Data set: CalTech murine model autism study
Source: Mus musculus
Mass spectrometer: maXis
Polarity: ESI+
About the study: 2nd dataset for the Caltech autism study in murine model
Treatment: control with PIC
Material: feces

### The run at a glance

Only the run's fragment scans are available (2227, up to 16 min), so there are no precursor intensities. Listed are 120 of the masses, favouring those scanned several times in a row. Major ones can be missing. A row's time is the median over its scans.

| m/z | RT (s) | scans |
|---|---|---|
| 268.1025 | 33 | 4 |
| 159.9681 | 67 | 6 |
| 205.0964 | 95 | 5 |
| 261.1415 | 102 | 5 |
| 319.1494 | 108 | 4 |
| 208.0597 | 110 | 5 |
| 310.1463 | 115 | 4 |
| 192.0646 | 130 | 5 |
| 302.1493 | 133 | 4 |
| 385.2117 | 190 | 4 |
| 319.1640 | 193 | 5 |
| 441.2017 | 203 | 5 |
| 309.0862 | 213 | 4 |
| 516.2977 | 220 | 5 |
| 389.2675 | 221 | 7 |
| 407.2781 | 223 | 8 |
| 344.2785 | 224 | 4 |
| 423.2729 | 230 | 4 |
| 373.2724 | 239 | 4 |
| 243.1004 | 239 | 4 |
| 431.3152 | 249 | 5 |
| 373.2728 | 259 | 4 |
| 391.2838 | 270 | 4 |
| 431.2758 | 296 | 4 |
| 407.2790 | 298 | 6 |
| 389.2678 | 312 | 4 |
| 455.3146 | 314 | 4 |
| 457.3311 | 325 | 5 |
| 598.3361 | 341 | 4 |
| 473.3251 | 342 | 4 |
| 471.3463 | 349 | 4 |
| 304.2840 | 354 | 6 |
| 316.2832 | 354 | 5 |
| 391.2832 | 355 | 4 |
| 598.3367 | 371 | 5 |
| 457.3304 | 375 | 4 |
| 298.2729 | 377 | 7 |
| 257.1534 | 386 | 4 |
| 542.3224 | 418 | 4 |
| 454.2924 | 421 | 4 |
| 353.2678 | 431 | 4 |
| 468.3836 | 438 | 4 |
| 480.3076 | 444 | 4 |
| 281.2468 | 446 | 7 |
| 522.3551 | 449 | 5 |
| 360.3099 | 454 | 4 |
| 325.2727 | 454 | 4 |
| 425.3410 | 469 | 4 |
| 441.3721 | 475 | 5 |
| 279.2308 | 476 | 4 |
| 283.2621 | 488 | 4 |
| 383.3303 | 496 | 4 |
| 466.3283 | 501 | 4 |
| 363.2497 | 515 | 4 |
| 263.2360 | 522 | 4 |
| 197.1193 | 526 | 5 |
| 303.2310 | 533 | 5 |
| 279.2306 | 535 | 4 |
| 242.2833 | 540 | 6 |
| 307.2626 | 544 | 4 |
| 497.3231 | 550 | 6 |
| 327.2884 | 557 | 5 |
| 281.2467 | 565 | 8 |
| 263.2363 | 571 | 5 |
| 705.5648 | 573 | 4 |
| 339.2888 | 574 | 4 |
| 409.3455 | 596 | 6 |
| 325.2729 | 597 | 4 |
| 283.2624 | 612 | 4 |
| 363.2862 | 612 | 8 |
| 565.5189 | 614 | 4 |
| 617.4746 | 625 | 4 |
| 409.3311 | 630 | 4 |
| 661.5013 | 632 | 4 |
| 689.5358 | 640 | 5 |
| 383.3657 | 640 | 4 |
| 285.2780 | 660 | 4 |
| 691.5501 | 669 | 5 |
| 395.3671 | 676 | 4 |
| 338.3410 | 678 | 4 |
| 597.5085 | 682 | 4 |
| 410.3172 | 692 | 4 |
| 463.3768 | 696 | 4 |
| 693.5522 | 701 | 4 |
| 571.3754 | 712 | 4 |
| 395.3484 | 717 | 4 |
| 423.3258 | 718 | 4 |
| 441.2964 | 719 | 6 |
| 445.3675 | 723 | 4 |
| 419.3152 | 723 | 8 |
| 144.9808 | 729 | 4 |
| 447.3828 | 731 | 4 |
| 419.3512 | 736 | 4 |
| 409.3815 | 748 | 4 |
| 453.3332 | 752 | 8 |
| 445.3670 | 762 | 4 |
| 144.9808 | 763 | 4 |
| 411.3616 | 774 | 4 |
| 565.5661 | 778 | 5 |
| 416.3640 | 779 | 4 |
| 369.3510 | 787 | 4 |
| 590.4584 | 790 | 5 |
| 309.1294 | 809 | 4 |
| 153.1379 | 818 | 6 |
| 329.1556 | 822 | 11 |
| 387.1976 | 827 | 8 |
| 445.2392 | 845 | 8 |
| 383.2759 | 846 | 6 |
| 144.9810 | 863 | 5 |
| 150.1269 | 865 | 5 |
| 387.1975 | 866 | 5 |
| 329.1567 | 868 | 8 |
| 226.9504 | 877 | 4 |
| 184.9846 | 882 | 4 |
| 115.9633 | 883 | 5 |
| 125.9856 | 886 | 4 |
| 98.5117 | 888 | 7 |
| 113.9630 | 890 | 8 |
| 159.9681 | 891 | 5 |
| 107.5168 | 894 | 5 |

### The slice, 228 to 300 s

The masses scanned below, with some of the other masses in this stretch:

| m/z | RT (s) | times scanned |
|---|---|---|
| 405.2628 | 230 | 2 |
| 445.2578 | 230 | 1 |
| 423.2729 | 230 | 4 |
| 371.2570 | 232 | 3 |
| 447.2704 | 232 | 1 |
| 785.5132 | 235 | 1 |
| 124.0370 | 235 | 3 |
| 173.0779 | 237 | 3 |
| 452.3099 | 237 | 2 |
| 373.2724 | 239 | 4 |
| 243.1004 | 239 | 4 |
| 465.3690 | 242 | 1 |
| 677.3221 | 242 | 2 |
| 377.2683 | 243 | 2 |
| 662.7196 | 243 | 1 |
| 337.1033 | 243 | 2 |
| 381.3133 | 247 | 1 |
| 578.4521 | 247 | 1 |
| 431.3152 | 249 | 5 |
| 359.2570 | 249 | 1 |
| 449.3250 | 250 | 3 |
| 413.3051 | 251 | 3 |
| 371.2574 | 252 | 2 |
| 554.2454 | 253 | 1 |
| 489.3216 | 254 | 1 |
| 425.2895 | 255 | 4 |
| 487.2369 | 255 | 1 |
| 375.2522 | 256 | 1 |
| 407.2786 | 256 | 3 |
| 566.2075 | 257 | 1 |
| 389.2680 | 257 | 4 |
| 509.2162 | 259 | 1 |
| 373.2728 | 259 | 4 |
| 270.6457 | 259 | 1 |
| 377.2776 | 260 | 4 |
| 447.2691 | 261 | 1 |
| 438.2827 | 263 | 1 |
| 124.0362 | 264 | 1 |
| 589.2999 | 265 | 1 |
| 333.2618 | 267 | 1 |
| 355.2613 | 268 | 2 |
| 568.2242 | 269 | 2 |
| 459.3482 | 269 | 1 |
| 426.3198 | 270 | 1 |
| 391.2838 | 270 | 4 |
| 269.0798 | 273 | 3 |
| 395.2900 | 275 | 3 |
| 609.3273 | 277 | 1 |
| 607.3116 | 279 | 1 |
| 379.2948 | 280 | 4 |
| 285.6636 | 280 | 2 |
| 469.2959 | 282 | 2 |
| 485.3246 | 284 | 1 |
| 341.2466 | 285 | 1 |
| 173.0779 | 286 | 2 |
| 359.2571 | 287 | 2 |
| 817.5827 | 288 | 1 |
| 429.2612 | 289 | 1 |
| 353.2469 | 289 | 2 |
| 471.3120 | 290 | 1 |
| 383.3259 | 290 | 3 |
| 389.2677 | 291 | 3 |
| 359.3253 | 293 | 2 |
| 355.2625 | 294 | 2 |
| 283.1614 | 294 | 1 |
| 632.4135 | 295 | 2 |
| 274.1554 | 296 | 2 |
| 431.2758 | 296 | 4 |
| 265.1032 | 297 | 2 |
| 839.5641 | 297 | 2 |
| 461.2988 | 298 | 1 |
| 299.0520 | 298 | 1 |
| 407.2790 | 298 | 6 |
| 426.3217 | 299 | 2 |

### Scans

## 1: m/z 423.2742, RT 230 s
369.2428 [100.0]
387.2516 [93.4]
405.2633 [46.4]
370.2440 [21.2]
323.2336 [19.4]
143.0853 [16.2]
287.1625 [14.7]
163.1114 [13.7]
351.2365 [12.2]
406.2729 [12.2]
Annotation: Composition C24H39O6+; not identified further. A better scan would help confirm this.

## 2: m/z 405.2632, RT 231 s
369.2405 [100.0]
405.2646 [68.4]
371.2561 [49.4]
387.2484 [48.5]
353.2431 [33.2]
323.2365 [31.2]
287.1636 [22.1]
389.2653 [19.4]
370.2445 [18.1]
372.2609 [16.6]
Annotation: Losses from the precursor: 2 H2O to 369.2405.

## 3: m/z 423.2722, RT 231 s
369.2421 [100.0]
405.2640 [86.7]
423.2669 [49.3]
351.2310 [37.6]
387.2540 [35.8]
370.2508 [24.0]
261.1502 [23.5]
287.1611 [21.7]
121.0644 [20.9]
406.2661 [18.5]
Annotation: Likely formula C24H38O6 ([M+H]+, ion C24H39O6+).

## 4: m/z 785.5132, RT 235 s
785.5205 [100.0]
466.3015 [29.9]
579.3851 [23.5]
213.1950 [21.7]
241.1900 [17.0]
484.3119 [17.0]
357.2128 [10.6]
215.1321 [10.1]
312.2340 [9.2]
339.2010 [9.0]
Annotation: Unknown.

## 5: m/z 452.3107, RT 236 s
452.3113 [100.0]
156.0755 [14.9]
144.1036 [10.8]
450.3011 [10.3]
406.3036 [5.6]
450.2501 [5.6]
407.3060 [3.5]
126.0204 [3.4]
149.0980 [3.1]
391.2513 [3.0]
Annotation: Likely formula C24H41N3O5 ([M+H]+, ion C24H42N3O5+).

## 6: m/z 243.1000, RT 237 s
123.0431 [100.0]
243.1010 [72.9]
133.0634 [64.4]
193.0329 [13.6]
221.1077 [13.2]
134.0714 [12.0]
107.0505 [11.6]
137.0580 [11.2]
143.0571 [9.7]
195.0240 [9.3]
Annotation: Likely formula C15H14O3 ([M+H]+, ion C15H15O3+). A better scan would help confirm this.
Possible structures for C15H14O3 [M+H]+ (probability): 0.35 Equol, Oc1ccc(C2COc3cc(O)ccc3C2)cc1; 0.04 3-(3-hydroxyphenyl)-3,4-dihydro-2H-1-benzopyran-7-ol, Oc1cccc(C2COc3cc(O)ccc3C2)c1; 0.61 other
Fragment ions: 123.0431 = C7H7O2+; 133.0634 = C9H9O+; 134.0714 = C9H10O+•; 243.1010 = C15H15O3+ (precursor)

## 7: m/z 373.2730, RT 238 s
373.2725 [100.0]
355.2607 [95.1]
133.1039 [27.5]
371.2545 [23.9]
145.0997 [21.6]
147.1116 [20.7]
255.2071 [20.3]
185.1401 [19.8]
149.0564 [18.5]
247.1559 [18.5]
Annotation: Composition C24H37O3+; not identified further. Some main peaks are unassigned, so the spectrum may be mixed.

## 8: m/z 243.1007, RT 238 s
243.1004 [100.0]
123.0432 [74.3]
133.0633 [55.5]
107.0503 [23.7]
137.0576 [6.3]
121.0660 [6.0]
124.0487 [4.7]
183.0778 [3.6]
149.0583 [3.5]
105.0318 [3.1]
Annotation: Likely formula C15H14O3 ([M+H]+, ion C15H15O3+). A better scan would help confirm this.
Possible structures for C15H14O3 [M+H]+ (probability): 0.31 Equol, Oc1ccc(C2COc3cc(O)ccc3C2)cc1; 0.04 3-(3-hydroxyphenyl)-3,4-dihydro-2H-1-benzopyran-7-ol, Oc1cccc(C2COc3cc(O)ccc3C2)c1; 0.65 other
Fragment ions: 123.0432 = C7H7O2+; 133.0633 = C9H9O+; 149.0583 = C9H9O2+; 243.1004 = C15H15O3+ (precursor)

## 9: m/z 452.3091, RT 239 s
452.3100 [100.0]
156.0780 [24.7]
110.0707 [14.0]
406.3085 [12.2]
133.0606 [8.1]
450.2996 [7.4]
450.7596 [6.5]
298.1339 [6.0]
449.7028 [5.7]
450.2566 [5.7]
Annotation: Ion formula probably C24H42N3O5+. A better scan would help confirm this.

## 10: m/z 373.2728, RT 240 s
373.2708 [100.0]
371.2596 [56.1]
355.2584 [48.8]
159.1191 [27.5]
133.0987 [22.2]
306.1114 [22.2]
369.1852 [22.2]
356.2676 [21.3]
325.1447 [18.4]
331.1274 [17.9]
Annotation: Ion formula probably C24H37O3+. Some main peaks are unassigned, so the spectrum may be mixed.

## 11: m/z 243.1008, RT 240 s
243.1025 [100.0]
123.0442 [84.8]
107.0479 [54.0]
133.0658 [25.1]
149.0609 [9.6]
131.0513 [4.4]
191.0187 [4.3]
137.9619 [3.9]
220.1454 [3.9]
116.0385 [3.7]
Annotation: Formula candidates: C15H15O3+, score 0.65. Under C15H15O3+: fragments: 123.0442 C7H7O2+, 107.0479 C7H7O+. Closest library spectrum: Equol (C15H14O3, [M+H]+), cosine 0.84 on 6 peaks; too weak to name it.

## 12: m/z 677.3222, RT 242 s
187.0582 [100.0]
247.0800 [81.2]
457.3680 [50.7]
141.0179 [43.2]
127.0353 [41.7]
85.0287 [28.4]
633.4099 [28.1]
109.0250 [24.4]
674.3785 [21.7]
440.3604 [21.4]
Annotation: Low-mass fragments fit 141.0179 C6H5O4+, 85.0287 C4H5O2+.

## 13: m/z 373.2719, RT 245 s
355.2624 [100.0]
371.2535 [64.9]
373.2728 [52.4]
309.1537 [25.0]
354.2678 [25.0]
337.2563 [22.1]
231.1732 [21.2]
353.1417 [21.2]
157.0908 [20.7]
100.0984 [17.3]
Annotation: Ion formula probably C24H37O3+. Some main peaks are unassigned, so the spectrum may be mixed.

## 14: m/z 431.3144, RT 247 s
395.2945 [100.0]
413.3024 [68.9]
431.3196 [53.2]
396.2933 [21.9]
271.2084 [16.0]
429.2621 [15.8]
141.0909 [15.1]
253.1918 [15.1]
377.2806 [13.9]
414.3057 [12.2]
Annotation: Losses from the precursor: H2O to 413.3024, 3 H2O to 377.2806. Formula candidates: C27H43O4+, score 0.91. Under C27H43O4+: assigned ions: 413.3024 C27H41O3+, 395.2945 C27H39O2+, 377.2806 C27H37O+, 141.0909 C8H13O2+.

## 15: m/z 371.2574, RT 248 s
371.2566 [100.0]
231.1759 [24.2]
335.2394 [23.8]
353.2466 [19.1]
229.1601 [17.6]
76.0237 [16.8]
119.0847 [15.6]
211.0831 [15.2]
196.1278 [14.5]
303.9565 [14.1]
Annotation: Ion formula probably C24H35O3+. Some main peaks are unassigned, so the spectrum may be mixed.

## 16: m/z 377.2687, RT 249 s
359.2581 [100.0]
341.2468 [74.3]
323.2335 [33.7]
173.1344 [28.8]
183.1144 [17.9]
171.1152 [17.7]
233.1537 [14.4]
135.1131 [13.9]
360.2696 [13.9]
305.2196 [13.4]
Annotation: Likely formula C23H36O4 ([M+H]+, ion C23H37O4+). Likely class: Steroids and steroid derivatives.
Possible structures for C23H36O4 [M+H]+ (probability): 0.10 CC(=O)C1C(CC(=O)O)CC2C3CCC4CC(O)CCC4(C)C3CCC21C; 0.04 CC(CC(=O)O)C1CCC2C3C=CC4CC(O)CCC4(C)C3CC(O)C12C; 0.03 CC(CC(=O)O)C1CCC2C3CCC4CC(O)CCC4(C)C3CC(=O)C12C; 0.83 other
Fragment ions: 171.1152 = C13H15+; 233.1537 = C15H21O2+; 341.2468 = C23H33O2+; 359.2581 = C23H35O3+

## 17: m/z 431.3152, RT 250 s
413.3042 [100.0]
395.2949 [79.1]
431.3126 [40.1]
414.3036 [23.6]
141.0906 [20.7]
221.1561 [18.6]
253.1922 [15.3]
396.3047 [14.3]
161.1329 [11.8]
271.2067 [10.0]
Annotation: Composition C27H43O4+; not identified further.

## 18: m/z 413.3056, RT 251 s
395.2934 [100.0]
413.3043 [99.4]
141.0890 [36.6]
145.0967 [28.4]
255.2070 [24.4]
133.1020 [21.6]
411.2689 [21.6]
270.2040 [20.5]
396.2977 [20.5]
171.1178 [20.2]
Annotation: Ion formula probably C27H41O3+.

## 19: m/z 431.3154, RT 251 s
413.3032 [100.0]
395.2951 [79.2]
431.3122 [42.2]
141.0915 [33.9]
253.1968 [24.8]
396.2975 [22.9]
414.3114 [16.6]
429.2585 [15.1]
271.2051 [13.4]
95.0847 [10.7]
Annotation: Composition C27H43O4+; not identified further. A better scan would help confirm this.

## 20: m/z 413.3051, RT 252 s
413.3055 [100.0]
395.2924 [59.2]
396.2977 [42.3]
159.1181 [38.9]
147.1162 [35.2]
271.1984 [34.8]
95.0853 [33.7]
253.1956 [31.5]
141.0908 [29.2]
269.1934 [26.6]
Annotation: Ion formula probably C27H41O3+.

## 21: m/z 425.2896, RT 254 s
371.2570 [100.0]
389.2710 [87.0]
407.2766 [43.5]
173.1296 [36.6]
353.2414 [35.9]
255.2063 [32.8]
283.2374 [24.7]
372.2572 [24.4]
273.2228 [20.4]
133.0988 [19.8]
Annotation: Losses from the precursor: H2O to 407.2766, 3 H2O to 371.2570.

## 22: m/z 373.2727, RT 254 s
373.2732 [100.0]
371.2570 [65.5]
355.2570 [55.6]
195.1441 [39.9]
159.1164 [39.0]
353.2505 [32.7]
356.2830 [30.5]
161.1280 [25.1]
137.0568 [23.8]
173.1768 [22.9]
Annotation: Composition C24H37O3+; not identified further. Some main peaks are unassigned, so the spectrum may be mixed.

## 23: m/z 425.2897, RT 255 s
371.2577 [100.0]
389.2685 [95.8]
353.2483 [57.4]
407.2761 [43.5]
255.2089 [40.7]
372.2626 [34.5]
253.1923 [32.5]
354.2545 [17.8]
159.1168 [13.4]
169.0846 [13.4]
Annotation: Likely formula C24H40O6 ([M+H]+, ion C24H41O6+). Likely class: Steroids and steroid derivatives.
Fragment ions: 159.1168 = C12H15+; 169.0846 = C9H13O3+; 371.2577 = C24H35O3+; 389.2685 = C24H37O4+; 407.2761 = C24H39O5+

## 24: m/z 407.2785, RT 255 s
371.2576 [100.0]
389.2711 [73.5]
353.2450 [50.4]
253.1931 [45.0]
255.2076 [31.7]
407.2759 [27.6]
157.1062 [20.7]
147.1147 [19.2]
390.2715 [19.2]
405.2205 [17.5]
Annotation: Elutes with scan 23, and together they fit one molecule, C24H40O6, as [M+H]+ there and [M+H-H2O]+ here. So this ion is probably C24H39O5+.

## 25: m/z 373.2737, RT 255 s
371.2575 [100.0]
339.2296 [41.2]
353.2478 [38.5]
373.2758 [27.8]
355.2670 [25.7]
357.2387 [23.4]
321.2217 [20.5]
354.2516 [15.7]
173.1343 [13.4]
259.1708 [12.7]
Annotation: Ion formula probably C24H37O3+.

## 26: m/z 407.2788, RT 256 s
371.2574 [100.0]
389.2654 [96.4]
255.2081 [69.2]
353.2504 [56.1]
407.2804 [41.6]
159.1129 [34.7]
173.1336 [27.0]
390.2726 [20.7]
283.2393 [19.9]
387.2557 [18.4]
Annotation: Elutes with scan 23, and the two masses fit one molecule, C24H40O6, as [M+H]+ there and [M+H-H2O]+ here. The ion is then C24H39O5+.

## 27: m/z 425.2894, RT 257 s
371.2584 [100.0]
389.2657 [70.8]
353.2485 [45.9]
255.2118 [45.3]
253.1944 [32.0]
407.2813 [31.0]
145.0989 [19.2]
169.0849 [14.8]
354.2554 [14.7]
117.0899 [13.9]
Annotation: Ion formula probably C24H41O6+. This ion alone may not settle the call.
Fragment ions: 117.0899 = C6H13O2+; 169.0849 = C9H13O3+; 354.2554 = C24H34O2+•; 371.2584 = C24H35O3+; 389.2657 = C24H37O4+

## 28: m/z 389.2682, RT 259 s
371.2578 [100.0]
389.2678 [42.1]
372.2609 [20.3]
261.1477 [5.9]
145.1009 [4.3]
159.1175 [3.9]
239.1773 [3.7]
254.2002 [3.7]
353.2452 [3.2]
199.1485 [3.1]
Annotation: Elutes with scan 23, and the two masses fit one molecule, C24H40O6, as [M+H]+ there and [M+H-2H2O]+ here. So this ion is probably C24H37O4+.
Possible structures (probability): 0.09 3,12-Diketocholanic acid, CC(CCC(=O)O)C1CCC2C3CCC4CC(=O)CCC4(C)C3CC(=O)C12C as [M+H]+; 0.04 7alpha-hydroxy-3-oxochol-4-en-24-oate, CC(CCC(=O)O)C1CCC2C3C(O)CC4=CC(=O)CCC4(C)C3CCC12C as [M+H]+; 0.04 2b-Hydroxycholate, CC(CCC(=O)O)C1CCC2C3C(O)CC4CC(O)C(O)CC4(C)C3CC(O)C12C as [M+H-2H2O]+; 0.83 other
Fragment ions: 145.1009 = C11H13+; 261.1477 = C16H21O3+; 371.2578 = C24H35O3+; 389.2678 = C24H37O4+ (precursor)

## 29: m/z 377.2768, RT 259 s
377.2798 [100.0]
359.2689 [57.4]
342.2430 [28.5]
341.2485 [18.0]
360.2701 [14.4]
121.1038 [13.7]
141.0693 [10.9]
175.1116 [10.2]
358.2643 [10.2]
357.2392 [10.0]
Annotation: Ion formula probably C22H37N2O3+. A better scan would help confirm this.

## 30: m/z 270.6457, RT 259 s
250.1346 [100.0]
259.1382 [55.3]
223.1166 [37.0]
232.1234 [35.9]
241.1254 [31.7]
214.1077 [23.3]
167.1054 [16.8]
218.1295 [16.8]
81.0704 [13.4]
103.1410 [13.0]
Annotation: No confident match or formula.

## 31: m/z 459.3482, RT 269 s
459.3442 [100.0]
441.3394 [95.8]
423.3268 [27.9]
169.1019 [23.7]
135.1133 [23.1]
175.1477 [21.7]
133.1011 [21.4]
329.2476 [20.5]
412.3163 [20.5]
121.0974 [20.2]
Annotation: Composition C29H47O4+; not identified further. A better scan would help confirm this.

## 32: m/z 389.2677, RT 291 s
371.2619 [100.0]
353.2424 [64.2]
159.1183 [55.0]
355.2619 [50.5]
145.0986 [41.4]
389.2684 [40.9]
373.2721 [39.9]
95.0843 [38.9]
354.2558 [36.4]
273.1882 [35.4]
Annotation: Likely formula C24H36O4 ([M+H]+, ion C24H37O4+). Some main peaks are unassigned, so the spectrum may be mixed.

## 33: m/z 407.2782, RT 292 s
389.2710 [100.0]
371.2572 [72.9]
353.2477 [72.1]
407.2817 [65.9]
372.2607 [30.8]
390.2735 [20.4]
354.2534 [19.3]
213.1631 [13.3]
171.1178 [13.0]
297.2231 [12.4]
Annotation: Losses from the precursor: 2 H2O to 371.2572.

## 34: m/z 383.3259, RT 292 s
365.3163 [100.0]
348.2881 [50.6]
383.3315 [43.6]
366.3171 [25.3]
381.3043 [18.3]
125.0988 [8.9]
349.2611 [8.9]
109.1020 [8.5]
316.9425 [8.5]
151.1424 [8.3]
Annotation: Ion formula probably C22H43N2O3+.
Fragment ions: 348.2881 = C22H38NO2+; 365.3163 = C22H41N2O2+

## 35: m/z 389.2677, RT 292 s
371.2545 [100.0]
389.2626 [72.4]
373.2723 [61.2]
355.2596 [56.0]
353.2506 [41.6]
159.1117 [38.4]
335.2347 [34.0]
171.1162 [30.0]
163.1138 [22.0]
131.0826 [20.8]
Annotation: Losses from the precursor: 3 H2O to 335.2347. Low-mass fragments fit 171.1162 C13H15+.

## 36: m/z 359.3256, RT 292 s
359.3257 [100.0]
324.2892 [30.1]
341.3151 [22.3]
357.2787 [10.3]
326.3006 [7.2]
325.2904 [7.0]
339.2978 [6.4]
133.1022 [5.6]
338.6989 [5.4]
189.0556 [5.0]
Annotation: Ion formula probably C20H43N2O3+.

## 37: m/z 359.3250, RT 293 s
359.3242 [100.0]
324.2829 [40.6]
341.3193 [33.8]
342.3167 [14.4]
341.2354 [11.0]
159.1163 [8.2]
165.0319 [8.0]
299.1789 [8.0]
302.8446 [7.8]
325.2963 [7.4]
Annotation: Low-mass fragments fit 159.1163 C12H15+.

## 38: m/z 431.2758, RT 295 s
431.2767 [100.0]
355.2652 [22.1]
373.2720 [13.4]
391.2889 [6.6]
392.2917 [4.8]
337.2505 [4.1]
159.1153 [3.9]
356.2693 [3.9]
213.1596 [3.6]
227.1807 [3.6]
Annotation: Composition C24H40NaO5+; not identified further.

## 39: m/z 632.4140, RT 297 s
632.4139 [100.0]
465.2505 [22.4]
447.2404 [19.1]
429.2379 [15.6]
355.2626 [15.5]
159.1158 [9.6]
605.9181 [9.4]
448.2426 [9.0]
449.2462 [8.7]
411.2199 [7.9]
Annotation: Low-mass fragments fit 159.1158 C12H15+.

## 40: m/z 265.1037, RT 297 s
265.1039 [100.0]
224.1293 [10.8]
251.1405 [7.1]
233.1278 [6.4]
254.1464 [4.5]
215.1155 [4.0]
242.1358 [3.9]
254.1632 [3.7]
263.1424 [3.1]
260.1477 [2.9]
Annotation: Not annotated.

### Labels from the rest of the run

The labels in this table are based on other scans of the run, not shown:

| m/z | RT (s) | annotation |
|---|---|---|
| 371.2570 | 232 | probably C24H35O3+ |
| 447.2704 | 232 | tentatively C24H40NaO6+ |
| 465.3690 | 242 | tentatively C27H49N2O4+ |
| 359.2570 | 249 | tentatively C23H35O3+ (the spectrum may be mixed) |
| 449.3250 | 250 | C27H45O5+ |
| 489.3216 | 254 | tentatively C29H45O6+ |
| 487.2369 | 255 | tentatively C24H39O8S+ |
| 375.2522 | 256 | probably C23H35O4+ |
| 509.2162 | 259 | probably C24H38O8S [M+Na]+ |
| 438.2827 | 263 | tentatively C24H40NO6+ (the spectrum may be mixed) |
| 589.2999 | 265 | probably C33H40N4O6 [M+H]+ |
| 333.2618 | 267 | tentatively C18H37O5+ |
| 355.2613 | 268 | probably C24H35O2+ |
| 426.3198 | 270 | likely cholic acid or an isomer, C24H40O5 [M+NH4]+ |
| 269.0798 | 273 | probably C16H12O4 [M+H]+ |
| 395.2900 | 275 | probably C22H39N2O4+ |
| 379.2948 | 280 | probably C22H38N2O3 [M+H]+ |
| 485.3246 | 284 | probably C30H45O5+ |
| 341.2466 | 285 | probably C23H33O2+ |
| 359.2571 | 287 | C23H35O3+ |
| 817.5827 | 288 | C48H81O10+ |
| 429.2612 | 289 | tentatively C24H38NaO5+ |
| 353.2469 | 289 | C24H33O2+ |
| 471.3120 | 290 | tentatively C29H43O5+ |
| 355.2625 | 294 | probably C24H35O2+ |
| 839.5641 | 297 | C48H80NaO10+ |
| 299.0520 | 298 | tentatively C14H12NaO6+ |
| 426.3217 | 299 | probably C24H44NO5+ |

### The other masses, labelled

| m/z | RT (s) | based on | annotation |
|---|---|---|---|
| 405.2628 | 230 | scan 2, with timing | probably [M+H-H2O]+ of the molecule that gives 423.2729 (C24H38O6) |
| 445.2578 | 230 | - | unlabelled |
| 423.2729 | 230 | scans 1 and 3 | probably C24H38O6 [M+H]+ |
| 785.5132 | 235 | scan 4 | unlabelled |
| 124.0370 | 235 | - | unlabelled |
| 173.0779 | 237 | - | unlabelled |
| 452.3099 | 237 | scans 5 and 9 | probably C24H41N3O5 [M+H]+ |
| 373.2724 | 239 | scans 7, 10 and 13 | probably C24H37O3+ (the spectrum may be mixed) |
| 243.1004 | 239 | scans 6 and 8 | probably C15H14O3 [M+H]+ |
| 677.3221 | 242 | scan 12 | unlabelled |
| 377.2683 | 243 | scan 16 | probably C23H36O4 [M+H]+ |
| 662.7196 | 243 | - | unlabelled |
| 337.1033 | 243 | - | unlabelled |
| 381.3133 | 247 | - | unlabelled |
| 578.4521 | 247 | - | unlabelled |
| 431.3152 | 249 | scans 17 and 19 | probably C27H43O4+ |
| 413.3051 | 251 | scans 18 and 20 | tentatively C27H41O3+ |
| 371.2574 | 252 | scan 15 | tentatively C24H35O3+ (the spectrum may be mixed) |
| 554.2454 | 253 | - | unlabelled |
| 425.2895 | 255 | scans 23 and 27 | probably C24H40O6 [M+H]+ |
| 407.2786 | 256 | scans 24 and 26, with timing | probably [M+H-H2O]+ of the molecule that gives 425.2895 (C24H40O6) |
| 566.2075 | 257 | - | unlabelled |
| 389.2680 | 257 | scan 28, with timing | probably [M+H-2H2O]+ of the molecule that gives 425.2895 (C24H40O6) |
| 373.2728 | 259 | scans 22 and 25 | probably C24H37O3+ (the spectrum may be mixed) |
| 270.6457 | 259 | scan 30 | unlabelled |
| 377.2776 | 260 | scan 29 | tentatively C22H37N2O3+ |
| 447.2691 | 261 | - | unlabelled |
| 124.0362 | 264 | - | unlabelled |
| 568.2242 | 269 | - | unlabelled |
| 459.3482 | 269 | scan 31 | probably C29H47O4+ |
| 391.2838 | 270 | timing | probably [M+H-H2O]+ of the molecule that gives 426.3198 (likely cholic acid or an isomer) |
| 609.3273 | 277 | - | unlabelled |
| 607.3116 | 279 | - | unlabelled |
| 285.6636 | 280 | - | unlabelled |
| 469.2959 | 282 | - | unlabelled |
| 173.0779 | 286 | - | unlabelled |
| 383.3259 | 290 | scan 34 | tentatively C22H43N2O3+ |
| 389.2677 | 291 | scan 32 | probably C24H36O4 [M+H]+ (the spectrum may be mixed) |
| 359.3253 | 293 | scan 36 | tentatively C20H43N2O3+ |
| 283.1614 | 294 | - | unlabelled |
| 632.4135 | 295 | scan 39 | unlabelled |
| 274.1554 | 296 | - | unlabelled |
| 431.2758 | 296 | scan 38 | probably C24H40NaO5+ |
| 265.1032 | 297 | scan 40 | unlabelled |
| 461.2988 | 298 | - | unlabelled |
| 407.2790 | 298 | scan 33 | unlabelled |

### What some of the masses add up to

- At 230 s, 2 masses probably come from one molecule, C24H38O6: 423.2729 [M+H]+ and 405.2628 [M+H-H2O]+.
- At 255 s, 3 masses probably come from one molecule, C24H40O6: 425.2895 [M+H]+, 407.2786 [M+H-H2O]+ and 389.2680 [M+H-2H2O]+.
- At 270 s, 2 masses probably come from one molecule, likely cholic acid or an isomer (C24H40O5): 426.3198 [M+NH4]+ and 391.2838 [M+H-H2O]+.